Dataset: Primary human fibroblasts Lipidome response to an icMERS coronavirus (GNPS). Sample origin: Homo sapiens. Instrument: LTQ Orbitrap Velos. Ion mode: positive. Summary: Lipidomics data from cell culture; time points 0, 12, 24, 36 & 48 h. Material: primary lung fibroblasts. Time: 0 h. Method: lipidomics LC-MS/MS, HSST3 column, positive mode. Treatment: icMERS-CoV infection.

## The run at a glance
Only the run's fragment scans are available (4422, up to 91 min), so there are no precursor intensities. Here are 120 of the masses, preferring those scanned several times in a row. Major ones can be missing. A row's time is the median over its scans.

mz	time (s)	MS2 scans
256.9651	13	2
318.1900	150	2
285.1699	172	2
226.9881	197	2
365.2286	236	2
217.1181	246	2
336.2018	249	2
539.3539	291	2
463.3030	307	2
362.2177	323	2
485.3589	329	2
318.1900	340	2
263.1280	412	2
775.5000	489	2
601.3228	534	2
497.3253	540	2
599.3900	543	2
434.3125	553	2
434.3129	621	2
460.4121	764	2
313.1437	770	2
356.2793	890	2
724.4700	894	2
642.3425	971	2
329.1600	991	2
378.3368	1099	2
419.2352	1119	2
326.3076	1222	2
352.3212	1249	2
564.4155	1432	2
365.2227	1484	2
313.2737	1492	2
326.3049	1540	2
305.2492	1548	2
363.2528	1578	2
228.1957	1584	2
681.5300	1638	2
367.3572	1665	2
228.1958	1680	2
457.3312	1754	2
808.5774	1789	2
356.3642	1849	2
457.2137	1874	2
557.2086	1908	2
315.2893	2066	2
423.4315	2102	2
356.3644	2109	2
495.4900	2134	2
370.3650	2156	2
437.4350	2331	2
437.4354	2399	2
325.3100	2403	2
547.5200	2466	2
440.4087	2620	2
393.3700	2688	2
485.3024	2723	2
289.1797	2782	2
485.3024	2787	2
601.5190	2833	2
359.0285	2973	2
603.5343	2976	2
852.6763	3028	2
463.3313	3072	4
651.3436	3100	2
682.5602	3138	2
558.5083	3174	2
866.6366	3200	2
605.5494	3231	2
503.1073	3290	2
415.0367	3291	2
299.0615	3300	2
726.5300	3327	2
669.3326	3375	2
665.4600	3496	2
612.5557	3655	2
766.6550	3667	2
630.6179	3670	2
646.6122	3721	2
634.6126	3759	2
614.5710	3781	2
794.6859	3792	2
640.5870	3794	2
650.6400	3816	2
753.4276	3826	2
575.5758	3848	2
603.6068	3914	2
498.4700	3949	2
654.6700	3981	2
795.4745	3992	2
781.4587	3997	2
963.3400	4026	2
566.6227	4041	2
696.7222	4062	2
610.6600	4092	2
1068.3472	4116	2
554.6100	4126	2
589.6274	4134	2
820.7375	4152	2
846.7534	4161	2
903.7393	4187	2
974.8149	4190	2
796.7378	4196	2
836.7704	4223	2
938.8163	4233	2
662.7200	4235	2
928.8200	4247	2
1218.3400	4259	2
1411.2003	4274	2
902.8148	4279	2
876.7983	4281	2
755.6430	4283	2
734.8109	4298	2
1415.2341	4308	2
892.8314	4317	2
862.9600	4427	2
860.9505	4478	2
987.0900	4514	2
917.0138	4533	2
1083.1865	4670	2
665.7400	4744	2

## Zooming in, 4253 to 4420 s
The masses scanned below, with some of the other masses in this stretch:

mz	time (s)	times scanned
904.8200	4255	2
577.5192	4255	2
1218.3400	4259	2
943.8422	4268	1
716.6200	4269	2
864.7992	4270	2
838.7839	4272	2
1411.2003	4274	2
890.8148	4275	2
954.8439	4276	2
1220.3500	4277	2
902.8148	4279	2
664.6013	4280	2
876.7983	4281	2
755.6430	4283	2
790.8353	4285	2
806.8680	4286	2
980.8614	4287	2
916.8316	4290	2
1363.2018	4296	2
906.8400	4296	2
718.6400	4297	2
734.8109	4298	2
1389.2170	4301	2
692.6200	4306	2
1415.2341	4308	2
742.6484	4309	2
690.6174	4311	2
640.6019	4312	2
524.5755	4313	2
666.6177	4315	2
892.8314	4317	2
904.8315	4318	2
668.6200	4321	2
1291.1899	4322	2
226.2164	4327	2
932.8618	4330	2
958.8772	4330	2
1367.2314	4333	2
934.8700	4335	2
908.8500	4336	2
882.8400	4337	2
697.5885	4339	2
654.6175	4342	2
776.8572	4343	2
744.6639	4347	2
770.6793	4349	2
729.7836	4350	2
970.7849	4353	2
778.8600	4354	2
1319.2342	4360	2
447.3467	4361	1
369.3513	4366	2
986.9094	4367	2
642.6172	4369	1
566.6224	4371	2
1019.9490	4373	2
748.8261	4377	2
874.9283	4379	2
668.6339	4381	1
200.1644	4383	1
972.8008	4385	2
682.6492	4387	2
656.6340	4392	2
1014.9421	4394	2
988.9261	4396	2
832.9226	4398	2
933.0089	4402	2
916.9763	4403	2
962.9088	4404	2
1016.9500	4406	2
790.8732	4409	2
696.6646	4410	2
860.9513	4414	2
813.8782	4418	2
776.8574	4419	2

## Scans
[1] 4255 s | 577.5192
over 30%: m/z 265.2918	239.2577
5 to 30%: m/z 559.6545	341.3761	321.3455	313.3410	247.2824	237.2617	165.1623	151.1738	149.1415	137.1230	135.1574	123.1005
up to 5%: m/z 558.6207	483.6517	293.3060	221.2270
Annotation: Composition C37H69O4+; not identified further. This scan alone may not settle the call.

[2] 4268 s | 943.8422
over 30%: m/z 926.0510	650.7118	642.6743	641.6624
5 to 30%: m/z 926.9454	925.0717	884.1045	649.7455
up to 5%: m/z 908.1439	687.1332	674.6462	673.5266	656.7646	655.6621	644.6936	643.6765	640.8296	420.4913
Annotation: Tentative composition C59H111N2O6+. Another ion of the same compound would help confirm this.

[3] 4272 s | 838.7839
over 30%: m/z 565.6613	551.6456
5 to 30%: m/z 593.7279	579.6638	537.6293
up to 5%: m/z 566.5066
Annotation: Tentative composition C52H104NO6+.

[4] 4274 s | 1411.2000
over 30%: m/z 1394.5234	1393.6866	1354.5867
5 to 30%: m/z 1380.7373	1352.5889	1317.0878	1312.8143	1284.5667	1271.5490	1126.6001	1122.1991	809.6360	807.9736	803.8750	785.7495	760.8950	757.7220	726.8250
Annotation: Tentative composition C98H156NO4+. Another ion of the same compound would help confirm this. Some main peaks are unassigned, so the spectrum may be mixed.

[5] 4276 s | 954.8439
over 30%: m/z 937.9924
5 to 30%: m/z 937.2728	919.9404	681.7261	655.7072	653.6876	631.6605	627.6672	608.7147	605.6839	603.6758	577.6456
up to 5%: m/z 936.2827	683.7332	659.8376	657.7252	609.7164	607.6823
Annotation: Tentative composition C61H112NO6+. Some main peaks are unassigned, so the spectrum may be mixed.

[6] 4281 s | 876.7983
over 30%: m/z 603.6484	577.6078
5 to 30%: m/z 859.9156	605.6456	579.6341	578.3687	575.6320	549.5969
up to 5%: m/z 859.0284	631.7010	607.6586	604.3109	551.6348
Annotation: Composition C55H106NO6+; not identified further. This scan alone may not settle the call.

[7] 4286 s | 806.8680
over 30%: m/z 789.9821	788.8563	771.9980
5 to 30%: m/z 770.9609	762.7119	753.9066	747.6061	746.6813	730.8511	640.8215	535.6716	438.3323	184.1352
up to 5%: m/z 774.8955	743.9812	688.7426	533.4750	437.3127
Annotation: Tentative composition C54H112NO2+.

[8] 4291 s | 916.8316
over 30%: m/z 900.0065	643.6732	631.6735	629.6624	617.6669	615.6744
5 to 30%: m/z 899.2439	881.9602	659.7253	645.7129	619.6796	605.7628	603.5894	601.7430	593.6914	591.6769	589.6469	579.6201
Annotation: Tentative composition C58H110NO6+.

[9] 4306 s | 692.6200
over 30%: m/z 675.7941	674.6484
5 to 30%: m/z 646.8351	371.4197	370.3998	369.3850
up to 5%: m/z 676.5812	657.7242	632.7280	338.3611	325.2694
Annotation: Tentative composition C43H82NO5+. This scan alone may not settle the call.

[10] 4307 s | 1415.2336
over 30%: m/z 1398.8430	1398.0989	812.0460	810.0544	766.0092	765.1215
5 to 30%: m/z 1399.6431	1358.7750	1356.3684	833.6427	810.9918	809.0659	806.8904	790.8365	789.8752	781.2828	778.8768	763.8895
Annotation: Tentative composition C98H160NO4+. Another ion of the same compound would help confirm this. Some main peaks are unassigned, so the spectrum may be mixed.

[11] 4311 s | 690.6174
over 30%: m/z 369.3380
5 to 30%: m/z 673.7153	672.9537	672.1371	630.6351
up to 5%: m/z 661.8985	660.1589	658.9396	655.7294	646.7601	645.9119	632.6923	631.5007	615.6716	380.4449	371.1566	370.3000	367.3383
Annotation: Tentative composition C47H80NO2+. This scan alone may not settle the call.

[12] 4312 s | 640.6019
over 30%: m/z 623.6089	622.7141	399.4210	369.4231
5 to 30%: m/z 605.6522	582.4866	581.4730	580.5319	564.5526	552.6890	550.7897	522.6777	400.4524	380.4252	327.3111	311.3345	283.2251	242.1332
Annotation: Tentative composition C43H78NO2+. This scan alone may not settle the call.

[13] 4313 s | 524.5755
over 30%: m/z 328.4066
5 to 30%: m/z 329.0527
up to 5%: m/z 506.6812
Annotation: Composition C35H74NO+; not identified further. This scan alone may not settle the call.

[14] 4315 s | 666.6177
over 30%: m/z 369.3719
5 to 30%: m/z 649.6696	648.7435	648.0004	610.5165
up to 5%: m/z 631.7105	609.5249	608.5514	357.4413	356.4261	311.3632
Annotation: Lipid CE 18:2 (C45H76O2, [M+NH4]+); chains and positions are not fixed. This scan alone may not settle the call.

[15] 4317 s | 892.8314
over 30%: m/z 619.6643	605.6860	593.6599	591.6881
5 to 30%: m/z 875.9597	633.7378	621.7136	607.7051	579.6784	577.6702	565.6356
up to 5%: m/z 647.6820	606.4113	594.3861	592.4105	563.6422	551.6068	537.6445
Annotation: Tentative composition C56H110NO6+.

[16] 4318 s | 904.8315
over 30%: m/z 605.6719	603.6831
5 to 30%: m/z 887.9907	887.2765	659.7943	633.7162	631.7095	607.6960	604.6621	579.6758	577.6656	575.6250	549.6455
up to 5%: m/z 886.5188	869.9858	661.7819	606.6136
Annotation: Tentative composition C57H110NO6+.

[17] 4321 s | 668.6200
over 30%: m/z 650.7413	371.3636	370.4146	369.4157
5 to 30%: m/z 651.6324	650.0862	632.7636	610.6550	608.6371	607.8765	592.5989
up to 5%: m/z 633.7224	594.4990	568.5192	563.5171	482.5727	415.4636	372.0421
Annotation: Tentative composition C41H82NO5+. This scan alone may not settle the call.

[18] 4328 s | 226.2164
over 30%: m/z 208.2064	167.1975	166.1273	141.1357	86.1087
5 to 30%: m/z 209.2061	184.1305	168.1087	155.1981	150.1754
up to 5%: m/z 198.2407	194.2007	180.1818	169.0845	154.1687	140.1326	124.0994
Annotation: Tentative composition C14H28NO+. Some main peaks are unassigned, so the spectrum may be mixed.

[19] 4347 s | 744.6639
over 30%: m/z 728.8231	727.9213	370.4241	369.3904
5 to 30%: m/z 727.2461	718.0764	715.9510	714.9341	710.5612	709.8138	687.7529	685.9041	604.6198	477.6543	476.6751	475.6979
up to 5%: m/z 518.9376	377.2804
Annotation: Tentative composition C51H86NO2+. This scan alone may not settle the call. Some main peaks are unassigned, so the spectrum may be mixed.

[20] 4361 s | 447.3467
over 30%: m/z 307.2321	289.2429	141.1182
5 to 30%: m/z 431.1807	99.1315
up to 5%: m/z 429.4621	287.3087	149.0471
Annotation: Tentative composition C28H47O4+. This scan alone may not settle the call. Some main peaks are unassigned, so the spectrum may be mixed.

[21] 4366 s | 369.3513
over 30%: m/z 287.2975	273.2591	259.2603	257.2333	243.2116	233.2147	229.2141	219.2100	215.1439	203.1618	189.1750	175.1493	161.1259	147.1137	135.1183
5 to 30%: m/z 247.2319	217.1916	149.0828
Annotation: Tentative composition C27H45+. Some main peaks are unassigned, so the spectrum may be mixed.

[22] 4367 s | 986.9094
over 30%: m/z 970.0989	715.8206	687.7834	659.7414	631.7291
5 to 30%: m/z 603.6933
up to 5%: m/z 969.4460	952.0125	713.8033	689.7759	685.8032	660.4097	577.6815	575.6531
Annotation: Tentative composition C63H120NO6+. This scan alone may not settle the call.

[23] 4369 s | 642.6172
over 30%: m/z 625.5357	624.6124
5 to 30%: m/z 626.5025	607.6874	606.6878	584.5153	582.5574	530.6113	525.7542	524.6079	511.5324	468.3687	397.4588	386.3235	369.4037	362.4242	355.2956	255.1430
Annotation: Tentative composition C43H80NO2+.

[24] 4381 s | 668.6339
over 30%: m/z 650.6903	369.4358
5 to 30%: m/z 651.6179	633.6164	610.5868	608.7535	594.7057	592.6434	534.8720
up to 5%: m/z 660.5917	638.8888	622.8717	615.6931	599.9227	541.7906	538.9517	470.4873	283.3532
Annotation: Tentative composition C45H82NO2+. This scan alone may not settle the call.

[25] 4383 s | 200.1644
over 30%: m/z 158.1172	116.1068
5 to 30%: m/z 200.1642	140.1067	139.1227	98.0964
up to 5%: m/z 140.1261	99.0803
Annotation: Likely formula C11H21NO2 ([M+H]+, ion C11H22NO2+).

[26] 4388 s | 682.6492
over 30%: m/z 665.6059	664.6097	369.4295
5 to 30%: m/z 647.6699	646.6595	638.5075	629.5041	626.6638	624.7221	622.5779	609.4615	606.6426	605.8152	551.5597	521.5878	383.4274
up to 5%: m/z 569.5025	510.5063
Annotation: Tentative composition C46H84NO2+.

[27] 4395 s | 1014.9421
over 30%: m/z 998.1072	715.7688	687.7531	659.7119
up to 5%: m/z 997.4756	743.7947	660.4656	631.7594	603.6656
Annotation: Tentative composition C65H124NO6+.

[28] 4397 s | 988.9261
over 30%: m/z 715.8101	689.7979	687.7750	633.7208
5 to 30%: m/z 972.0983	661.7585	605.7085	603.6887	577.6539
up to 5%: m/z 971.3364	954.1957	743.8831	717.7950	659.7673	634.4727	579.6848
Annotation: Composition C63H122NO6+; not identified further. This scan alone may not settle the call.

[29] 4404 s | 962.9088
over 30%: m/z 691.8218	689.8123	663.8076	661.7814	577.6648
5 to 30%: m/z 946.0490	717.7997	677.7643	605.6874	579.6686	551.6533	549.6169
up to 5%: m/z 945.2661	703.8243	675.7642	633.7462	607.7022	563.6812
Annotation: Tentative composition C61H120NO6+.

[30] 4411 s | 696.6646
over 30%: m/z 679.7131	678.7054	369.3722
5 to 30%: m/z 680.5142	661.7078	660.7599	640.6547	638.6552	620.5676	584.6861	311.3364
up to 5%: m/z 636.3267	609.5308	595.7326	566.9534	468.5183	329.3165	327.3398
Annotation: Tentative composition C47H86NO2+.

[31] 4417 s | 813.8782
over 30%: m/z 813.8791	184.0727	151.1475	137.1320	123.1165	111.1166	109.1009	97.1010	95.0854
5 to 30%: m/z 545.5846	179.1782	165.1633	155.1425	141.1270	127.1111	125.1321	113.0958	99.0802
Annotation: Small ions: 137.1320 C10H17+, 123.1165 C9H15+, 109.1009 C8H13+, 97.1010 C7H13+, 95.0854 C7H11+.

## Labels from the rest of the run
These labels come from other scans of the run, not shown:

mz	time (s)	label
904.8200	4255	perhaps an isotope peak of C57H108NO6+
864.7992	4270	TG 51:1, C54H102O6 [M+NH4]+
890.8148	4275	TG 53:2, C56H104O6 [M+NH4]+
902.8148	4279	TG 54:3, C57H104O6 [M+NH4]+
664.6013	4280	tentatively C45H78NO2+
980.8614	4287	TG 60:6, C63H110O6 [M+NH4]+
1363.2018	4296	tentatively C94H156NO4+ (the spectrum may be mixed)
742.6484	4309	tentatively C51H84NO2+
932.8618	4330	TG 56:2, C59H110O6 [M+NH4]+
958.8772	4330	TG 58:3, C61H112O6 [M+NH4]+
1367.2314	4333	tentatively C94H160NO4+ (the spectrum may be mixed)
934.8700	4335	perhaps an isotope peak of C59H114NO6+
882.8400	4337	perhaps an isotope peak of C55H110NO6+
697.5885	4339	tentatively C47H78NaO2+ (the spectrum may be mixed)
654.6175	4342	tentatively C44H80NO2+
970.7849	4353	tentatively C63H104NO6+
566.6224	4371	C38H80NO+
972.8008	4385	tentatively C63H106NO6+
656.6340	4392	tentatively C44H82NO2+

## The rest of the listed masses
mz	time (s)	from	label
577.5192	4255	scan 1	probably C37H69O4+
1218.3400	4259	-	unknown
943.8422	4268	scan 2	tentatively C59H111N2O6+
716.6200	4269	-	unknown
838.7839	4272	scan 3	tentatively C52H104NO6+
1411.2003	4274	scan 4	tentatively C98H156NO4+ (the spectrum may be mixed)
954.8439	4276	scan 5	tentatively C61H112NO6+ (the spectrum may be mixed)
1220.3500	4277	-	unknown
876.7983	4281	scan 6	probably C55H106NO6+
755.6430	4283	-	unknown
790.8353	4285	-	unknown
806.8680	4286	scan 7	tentatively C54H112NO2+
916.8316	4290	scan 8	tentatively C58H110NO6+
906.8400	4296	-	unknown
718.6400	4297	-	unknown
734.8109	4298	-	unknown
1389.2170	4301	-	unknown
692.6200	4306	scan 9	tentatively C43H82NO5+
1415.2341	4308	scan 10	tentatively C98H160NO4+ (the spectrum may be mixed)
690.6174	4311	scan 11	tentatively C47H80NO2+
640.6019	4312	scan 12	tentatively C43H78NO2+
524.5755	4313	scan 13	probably C35H74NO+
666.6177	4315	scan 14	likely CE 18:2, C45H76O2 [M+NH4]+
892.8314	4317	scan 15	tentatively C56H110NO6+
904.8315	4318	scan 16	tentatively C57H110NO6+
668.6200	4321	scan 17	tentatively C41H82NO5+
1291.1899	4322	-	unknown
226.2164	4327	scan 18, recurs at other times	tentatively C14H28NO+ (the spectrum may be mixed) (perhaps background, or a peak's tail)
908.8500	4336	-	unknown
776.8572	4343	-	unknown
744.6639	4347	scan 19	tentatively C51H86NO2+ (the spectrum may be mixed)
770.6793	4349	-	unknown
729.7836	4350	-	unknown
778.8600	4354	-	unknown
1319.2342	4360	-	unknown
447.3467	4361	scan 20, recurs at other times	tentatively C28H47O4+ (the spectrum may be mixed) (perhaps background, or a peak's tail)
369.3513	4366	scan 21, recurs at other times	tentatively C27H45+ (the spectrum may be mixed) (perhaps background, or a peak's tail)
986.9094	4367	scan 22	tentatively C63H120NO6+
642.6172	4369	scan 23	tentatively C43H80NO2+
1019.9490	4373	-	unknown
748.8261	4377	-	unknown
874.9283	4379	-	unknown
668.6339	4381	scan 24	tentatively C45H82NO2+
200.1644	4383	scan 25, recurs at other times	probably C11H21NO2 [M+H]+ (perhaps background, or a peak's tail)
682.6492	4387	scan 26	tentatively C46H84NO2+
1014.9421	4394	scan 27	tentatively C65H124NO6+
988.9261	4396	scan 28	probably C63H122NO6+
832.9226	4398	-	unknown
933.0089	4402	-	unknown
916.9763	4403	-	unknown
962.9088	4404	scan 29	tentatively C61H120NO6+
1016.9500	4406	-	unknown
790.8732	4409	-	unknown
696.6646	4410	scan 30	tentatively C47H86NO2+
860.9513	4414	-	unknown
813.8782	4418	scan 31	unknown
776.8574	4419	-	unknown